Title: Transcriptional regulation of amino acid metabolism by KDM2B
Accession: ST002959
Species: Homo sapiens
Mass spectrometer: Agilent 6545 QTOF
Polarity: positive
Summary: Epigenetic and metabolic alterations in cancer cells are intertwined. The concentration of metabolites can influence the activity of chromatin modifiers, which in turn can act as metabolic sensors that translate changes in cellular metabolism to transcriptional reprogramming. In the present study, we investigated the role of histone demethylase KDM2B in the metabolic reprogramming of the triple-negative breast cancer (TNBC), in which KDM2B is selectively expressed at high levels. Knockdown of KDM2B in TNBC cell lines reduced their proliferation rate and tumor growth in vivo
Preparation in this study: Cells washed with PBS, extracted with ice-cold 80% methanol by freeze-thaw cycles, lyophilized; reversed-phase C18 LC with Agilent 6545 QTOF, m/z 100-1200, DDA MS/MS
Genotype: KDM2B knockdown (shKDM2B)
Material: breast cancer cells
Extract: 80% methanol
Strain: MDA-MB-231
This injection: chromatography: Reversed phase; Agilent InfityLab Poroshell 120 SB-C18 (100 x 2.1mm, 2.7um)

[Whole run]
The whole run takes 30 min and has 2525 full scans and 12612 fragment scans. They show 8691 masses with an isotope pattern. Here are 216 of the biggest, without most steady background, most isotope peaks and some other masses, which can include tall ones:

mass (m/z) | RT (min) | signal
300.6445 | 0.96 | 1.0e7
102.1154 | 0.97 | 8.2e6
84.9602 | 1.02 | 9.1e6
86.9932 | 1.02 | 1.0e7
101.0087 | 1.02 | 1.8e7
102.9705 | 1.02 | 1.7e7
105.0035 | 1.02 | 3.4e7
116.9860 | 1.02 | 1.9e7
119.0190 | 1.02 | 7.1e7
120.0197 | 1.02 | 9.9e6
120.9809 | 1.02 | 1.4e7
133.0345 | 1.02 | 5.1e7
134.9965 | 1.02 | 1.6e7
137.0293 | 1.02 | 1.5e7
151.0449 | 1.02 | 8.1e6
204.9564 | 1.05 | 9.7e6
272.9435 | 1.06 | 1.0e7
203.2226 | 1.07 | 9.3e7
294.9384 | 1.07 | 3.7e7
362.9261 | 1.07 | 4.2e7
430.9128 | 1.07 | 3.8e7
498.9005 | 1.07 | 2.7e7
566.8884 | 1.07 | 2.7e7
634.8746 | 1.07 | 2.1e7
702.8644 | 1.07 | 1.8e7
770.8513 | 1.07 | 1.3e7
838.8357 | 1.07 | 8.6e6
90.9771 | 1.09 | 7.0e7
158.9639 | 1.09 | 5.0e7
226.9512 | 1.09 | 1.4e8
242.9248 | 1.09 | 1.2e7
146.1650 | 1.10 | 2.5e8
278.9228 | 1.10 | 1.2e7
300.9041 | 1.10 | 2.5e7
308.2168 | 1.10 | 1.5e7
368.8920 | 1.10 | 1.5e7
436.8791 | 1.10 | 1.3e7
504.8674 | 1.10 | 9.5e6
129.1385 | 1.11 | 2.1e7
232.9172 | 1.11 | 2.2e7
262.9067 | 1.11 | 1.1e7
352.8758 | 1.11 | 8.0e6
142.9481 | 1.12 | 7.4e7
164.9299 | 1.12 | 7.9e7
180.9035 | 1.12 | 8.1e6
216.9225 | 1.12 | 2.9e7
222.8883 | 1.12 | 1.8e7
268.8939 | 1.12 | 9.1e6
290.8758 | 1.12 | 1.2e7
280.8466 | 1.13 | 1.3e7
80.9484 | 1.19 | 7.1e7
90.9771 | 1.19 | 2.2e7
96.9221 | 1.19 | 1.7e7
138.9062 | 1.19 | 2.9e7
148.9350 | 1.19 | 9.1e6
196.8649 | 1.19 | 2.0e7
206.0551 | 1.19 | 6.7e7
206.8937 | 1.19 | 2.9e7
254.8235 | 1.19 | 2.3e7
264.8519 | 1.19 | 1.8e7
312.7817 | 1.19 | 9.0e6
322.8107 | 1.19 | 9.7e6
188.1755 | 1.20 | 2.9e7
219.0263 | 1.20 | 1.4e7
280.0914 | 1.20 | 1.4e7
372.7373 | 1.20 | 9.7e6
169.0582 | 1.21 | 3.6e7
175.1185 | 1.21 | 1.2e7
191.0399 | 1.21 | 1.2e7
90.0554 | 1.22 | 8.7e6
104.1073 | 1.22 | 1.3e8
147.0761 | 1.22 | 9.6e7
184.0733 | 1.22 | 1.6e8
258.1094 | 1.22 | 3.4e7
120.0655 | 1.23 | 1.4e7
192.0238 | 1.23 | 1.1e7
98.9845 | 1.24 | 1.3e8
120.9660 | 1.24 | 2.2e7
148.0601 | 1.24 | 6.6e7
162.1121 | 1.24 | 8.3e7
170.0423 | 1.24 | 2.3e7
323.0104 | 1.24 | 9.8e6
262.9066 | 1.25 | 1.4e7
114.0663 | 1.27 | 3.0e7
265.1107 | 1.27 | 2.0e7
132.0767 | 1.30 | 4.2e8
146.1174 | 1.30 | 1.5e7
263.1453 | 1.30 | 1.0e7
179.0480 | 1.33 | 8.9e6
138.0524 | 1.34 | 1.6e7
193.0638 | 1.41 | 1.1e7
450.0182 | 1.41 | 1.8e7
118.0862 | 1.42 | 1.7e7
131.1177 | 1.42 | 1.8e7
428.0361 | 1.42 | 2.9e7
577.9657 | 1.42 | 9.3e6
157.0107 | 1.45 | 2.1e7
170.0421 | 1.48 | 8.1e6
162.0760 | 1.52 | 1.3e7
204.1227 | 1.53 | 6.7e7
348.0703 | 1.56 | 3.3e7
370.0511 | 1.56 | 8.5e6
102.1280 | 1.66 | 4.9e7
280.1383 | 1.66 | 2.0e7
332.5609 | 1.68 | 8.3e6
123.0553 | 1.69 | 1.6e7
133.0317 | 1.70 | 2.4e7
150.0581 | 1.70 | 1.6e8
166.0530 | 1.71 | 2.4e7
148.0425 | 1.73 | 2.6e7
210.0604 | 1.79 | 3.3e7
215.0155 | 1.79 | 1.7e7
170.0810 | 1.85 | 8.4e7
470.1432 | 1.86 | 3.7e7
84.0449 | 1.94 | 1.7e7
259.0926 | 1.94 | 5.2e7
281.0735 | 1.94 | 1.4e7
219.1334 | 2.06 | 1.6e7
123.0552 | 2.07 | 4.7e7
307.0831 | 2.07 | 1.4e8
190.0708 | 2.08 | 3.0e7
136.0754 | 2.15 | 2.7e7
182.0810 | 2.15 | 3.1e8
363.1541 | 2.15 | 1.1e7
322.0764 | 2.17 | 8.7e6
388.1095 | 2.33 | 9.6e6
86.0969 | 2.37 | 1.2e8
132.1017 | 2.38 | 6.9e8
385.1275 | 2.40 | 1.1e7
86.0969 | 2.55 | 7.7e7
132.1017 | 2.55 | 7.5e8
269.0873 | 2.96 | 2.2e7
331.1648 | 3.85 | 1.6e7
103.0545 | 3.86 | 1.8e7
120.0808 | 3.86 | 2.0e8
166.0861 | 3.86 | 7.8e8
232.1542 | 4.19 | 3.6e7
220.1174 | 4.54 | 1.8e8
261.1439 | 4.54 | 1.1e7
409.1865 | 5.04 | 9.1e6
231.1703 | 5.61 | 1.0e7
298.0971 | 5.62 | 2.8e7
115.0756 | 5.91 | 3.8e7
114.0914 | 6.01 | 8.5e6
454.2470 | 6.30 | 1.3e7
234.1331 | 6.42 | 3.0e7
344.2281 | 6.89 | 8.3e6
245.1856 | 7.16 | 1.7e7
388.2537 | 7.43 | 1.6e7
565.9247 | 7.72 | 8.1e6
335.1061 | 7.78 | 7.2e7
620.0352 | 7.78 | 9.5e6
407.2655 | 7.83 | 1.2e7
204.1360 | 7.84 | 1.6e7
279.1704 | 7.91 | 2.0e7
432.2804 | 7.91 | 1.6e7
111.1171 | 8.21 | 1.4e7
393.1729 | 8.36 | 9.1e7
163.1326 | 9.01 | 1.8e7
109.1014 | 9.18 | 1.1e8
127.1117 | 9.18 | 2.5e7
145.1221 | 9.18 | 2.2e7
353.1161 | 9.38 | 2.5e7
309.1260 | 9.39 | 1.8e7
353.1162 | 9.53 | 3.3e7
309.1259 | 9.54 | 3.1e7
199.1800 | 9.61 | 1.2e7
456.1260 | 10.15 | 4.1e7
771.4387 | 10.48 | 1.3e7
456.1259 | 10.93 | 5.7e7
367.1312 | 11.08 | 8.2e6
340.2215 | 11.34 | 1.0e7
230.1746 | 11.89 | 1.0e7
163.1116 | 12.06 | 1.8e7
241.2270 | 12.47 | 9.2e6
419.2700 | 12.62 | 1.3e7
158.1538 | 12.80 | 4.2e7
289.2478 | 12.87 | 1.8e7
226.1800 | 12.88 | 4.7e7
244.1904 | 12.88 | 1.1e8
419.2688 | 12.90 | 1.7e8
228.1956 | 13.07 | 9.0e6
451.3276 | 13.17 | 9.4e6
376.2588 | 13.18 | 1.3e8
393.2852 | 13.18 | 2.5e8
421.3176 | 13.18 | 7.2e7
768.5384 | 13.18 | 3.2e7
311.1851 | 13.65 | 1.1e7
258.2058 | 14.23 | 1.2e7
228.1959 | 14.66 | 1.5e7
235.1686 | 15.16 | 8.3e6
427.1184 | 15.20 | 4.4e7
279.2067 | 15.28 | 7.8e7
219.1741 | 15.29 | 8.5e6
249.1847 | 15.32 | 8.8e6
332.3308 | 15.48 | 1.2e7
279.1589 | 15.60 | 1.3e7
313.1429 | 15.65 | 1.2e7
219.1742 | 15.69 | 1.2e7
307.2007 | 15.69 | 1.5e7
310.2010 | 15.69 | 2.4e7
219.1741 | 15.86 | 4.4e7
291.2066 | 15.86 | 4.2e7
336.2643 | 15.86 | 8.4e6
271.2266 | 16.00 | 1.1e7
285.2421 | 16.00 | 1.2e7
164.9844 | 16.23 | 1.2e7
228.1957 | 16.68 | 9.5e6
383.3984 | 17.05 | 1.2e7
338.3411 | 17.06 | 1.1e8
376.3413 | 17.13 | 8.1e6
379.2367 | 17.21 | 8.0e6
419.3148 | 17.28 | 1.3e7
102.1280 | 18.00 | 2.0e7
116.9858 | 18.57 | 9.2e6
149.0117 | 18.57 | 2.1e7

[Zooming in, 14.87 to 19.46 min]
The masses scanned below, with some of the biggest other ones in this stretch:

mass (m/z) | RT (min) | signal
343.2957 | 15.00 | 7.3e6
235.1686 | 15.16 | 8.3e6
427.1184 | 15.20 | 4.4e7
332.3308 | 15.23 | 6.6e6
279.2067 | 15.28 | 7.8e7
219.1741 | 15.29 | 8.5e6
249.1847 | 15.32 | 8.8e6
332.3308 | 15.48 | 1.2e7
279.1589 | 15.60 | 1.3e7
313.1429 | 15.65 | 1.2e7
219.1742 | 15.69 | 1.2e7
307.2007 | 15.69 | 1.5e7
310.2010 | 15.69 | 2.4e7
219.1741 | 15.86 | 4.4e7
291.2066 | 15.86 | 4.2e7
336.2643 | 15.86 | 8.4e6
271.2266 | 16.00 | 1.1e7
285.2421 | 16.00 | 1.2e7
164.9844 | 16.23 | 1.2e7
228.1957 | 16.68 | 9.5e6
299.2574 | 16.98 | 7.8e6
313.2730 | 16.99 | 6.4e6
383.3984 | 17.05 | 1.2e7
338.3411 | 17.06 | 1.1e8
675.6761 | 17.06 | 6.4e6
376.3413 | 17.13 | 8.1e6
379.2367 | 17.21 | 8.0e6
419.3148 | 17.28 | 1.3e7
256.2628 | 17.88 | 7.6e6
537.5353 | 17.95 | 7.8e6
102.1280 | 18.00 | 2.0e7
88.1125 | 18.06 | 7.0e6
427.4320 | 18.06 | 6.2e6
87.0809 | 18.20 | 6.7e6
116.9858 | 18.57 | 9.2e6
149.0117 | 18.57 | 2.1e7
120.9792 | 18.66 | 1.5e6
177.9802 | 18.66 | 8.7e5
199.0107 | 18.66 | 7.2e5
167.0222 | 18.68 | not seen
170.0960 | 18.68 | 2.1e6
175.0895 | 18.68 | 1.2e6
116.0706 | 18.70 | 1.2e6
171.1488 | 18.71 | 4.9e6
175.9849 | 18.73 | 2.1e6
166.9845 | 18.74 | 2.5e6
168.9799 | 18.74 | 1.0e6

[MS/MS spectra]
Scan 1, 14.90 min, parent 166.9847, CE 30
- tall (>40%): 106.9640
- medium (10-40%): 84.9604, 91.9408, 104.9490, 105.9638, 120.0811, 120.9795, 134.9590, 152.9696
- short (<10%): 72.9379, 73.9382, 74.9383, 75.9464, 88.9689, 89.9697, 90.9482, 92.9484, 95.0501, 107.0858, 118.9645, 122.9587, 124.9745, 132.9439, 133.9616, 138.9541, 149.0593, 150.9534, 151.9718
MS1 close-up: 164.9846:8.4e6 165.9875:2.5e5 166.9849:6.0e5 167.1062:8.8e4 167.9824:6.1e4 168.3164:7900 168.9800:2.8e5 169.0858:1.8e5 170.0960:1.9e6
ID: Reads as inorganic or metal-containing ion. (p = 0.80)

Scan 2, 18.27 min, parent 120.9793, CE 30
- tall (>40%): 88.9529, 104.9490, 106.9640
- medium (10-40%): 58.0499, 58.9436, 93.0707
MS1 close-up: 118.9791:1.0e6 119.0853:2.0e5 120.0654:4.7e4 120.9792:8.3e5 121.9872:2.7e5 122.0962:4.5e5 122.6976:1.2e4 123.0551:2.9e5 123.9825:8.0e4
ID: Reads as inorganic or metal-containing ion. (p = 0.80)

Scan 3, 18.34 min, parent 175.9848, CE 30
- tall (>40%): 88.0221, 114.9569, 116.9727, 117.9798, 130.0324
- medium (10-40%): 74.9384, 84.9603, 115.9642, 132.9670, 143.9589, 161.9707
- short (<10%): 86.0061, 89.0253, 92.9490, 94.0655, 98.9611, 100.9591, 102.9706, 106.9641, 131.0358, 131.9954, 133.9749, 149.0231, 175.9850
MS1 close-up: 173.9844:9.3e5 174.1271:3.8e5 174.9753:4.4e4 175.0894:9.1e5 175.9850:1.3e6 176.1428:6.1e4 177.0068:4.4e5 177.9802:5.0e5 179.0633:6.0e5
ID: Reads as inorganic or metal-containing ion. This scan alone may not settle the call. (p = 0.78)

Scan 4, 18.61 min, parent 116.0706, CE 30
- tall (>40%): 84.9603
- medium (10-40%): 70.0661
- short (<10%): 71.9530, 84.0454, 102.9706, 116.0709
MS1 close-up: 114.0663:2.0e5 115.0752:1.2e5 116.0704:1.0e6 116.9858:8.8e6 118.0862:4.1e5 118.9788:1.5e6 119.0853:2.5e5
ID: Ion C5H10NO2+, likely [M+H]+ of C5H9NO2; structure open. Some main peaks are unassigned, so the spectrum may be mixed.

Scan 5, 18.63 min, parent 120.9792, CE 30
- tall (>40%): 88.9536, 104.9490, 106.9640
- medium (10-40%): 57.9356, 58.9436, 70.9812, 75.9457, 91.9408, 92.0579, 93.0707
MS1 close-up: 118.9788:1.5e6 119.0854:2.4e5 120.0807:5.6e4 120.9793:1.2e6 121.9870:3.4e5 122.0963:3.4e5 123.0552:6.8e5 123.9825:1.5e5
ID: Reads as inorganic or metal-containing ion. (p = 0.80)

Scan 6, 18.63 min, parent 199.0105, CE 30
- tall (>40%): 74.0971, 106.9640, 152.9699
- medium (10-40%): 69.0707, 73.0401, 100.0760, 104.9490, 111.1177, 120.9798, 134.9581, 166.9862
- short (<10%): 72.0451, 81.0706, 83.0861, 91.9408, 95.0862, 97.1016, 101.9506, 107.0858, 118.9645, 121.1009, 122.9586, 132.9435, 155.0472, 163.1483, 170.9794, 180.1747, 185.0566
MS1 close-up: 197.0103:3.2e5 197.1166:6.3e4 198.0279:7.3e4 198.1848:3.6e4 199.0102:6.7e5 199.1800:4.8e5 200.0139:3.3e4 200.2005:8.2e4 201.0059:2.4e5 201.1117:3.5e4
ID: Likely nickel adduct ion: NiC4H13O5+. (p = 0.66)

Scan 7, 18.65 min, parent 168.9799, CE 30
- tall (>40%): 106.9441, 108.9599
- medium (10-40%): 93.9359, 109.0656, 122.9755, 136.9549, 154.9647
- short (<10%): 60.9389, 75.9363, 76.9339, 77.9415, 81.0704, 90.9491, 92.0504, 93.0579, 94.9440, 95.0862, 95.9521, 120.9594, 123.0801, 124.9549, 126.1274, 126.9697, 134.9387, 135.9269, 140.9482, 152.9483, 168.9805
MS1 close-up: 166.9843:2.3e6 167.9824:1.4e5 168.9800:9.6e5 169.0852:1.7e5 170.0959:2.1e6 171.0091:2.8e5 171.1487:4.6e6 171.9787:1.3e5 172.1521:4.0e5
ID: Reads as inorganic or metal-containing ion. (p = 0.80)

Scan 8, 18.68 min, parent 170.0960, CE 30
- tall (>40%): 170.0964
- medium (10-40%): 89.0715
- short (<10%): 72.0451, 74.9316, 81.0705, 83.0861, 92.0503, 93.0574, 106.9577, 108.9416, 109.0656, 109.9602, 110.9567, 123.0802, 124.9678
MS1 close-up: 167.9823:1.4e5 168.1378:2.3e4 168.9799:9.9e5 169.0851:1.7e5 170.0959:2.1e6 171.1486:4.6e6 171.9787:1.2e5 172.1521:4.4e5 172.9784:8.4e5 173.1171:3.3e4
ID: Composition C12H12N+; not identified further.

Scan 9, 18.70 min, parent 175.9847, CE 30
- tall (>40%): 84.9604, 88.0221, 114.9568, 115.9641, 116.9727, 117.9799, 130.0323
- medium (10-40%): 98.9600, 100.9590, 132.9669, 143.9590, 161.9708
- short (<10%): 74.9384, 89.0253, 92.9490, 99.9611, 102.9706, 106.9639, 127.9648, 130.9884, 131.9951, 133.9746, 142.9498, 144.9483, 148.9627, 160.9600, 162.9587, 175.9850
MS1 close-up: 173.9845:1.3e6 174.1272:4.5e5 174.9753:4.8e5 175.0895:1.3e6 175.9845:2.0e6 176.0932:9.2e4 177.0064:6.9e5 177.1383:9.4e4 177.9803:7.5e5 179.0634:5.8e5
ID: Reads as inorganic or metal-containing ion. (p = 0.80)

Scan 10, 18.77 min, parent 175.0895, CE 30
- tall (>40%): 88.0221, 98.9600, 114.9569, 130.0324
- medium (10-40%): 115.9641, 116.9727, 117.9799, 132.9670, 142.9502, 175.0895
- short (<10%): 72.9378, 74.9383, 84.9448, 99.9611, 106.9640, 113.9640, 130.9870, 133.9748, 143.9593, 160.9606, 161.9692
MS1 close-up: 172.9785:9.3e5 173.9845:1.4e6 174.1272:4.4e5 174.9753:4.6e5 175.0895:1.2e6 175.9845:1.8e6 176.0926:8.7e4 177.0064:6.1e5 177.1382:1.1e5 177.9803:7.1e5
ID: [M+H]+ of C7H14N2OS; best candidate, uncertain: N,N-dimethylmorpholine-4-carbothioamide, CN(C)C(=S)N1CCOCC1. This scan alone may not settle the call. (p = 0.60).
Chance of each structure for C7H14N2OS [M+H]+: 0.60 N,N-dimethylmorpholine-4-carbothioamide, CN(C)C(=S)N1CCOCC1 | 0.40 none of these
Fragment ions: 88.0221: C3H6NS+ (loss of C4H9NO) | 130.0324: C5H8NOS+ (loss of C2H7N) | 175.0895: C7H15N2OS+ (precursor)

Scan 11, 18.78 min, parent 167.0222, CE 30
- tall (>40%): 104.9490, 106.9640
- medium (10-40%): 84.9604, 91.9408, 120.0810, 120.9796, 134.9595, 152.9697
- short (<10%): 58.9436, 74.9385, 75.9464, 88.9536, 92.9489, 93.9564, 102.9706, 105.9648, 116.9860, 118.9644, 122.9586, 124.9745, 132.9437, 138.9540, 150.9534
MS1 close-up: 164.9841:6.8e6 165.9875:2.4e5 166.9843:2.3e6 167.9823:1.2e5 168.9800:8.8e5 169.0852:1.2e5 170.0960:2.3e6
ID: Reads as inorganic or metal-containing ion. (p = 0.80)

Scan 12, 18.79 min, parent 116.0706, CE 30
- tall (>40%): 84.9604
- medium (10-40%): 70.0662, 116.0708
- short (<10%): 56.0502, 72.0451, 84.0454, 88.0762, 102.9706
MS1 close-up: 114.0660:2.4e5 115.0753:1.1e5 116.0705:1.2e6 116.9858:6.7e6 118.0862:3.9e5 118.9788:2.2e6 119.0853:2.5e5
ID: Ion C5H10NO2+, likely [M+H]+ of C5H9NO2; structure open. Some main peaks are unassigned, so the spectrum may be mixed.

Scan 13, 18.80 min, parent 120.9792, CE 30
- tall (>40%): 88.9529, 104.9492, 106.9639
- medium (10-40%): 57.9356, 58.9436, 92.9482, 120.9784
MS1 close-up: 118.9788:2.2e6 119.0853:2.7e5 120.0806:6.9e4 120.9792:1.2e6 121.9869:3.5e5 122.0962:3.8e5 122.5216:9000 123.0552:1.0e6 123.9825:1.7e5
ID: Reads as inorganic or metal-containing ion. (p = 0.80)

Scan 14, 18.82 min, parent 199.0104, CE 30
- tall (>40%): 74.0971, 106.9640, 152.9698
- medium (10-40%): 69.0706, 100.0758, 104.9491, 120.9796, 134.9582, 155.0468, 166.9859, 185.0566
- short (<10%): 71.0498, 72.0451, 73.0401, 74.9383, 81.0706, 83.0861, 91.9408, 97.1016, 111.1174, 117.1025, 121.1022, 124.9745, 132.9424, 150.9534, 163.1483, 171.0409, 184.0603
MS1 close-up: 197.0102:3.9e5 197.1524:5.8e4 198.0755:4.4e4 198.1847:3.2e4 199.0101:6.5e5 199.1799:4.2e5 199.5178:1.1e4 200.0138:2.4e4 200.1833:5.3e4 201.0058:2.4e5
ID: Likely nickel adduct ion: NiC4H13O5+. (p = 0.66)

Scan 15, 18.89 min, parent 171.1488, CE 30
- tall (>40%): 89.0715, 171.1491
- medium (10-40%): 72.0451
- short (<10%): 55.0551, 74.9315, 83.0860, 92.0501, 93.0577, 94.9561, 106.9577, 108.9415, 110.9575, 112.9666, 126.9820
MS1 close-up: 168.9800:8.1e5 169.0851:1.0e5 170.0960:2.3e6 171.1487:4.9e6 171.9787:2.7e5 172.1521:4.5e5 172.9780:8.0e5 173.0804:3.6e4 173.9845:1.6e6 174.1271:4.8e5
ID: [M+H]+ of C9H18N2O; best candidate, uncertain: 3-Cyclohexyl-1,1-dimethylurea, CN(C)C(=O)NC1CCCCC1. (p = 0.64).
Chance of each structure for C9H18N2O [M+H]+: 0.64 3-Cyclohexyl-1,1-dimethylurea, CN(C)C(=O)NC1CCCCC1 | 0.36 none of these
Fragment ions: 72.0451: C3H6NO+ (loss of C6H13N) | 83.0860: C6H11+ (loss of C3H8N2O) | 89.0715: C3H9N2O+ (loss of C6H10) | 92.0501: C6H6N+ | 171.1491: C9H19N2O+ (precursor)

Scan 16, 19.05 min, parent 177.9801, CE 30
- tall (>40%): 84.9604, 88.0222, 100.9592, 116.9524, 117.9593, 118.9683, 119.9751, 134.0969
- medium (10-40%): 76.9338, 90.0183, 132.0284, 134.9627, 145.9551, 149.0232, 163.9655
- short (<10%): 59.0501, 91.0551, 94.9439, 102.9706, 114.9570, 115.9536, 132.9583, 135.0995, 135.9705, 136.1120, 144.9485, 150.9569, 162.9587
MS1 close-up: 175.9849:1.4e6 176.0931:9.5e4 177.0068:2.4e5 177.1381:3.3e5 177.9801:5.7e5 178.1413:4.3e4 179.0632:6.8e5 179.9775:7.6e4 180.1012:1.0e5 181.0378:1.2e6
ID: Reads as inorganic or metal-containing ion. (p = 0.80)

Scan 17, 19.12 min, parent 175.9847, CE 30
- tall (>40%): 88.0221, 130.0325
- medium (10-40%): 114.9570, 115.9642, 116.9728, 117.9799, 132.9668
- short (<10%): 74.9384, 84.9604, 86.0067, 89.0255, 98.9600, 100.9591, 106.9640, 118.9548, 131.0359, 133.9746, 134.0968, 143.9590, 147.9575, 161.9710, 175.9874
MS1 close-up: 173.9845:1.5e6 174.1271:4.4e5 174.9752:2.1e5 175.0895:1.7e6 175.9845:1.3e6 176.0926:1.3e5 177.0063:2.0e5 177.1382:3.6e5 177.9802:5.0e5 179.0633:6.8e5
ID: Reads as inorganic or metal-containing ion. This scan alone may not settle the call. (p = 0.78)

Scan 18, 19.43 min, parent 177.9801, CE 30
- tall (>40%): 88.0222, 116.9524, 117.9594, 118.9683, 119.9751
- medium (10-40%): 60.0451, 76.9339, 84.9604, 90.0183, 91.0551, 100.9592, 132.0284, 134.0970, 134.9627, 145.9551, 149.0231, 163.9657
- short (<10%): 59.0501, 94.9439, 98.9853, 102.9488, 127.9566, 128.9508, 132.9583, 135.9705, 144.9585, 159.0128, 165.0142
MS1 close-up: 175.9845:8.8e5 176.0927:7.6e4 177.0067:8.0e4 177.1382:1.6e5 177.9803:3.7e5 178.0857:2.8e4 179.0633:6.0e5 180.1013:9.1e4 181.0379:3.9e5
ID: Reads as inorganic or metal-containing ion. (p = 0.80)

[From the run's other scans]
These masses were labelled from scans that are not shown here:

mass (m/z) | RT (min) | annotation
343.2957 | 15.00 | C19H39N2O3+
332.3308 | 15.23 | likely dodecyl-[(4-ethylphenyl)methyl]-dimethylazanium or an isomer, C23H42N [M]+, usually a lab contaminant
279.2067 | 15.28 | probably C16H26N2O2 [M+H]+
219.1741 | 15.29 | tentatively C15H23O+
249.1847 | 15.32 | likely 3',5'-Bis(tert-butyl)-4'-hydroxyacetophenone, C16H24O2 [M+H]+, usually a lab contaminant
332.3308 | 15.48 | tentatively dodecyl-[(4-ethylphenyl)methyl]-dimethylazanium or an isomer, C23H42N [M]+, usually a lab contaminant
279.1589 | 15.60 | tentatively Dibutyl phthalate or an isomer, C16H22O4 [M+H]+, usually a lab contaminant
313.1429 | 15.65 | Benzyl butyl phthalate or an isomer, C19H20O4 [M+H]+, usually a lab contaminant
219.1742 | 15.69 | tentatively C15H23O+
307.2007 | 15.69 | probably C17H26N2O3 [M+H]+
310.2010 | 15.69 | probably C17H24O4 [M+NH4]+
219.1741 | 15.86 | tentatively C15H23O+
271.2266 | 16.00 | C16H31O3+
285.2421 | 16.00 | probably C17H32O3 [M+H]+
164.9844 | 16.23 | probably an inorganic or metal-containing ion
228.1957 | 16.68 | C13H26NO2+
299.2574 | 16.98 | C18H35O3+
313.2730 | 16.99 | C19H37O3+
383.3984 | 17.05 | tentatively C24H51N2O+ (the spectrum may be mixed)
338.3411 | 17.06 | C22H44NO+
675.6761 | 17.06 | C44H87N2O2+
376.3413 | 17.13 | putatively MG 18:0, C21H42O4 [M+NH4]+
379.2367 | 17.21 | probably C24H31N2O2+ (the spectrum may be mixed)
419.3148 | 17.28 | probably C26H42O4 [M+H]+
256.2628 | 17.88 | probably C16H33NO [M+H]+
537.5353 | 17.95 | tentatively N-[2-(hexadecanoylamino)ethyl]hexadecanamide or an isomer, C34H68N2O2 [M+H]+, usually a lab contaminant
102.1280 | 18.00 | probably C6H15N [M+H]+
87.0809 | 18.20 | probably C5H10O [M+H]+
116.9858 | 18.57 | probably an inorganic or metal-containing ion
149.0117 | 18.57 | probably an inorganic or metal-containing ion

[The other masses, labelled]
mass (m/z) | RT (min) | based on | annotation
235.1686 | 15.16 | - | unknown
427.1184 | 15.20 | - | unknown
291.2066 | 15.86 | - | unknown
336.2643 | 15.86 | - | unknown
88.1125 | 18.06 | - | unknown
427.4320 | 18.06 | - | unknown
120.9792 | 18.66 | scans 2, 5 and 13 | probably an inorganic or metal-containing ion
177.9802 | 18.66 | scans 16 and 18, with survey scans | probably an isotope peak of 175.9849
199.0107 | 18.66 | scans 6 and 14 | probably a nickel adduct ion
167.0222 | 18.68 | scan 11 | probably an inorganic or metal-containing ion (not in the survey scan, so doubtful)
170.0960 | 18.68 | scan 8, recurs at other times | probably C12H12N+ (perhaps background, or a peak's tail)
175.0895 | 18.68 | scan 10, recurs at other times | tentatively N,N-dimethylmorpholine-4-carbothioamide, C7H14N2OS [M+H]+ (perhaps background, or a peak's tail)
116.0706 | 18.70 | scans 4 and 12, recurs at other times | probably C5H9NO2 [M+H]+ (the spectrum may be mixed) (perhaps background, or a peak's tail)
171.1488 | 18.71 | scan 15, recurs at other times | tentatively 3-Cyclohexyl-1,1-dimethylurea, C9H18N2O [M+H]+ (perhaps background, or a peak's tail)
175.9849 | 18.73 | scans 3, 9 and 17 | probably an inorganic or metal-containing ion
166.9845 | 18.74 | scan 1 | probably an inorganic or metal-containing ion
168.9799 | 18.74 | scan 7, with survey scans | probably an isotope peak of 166.9845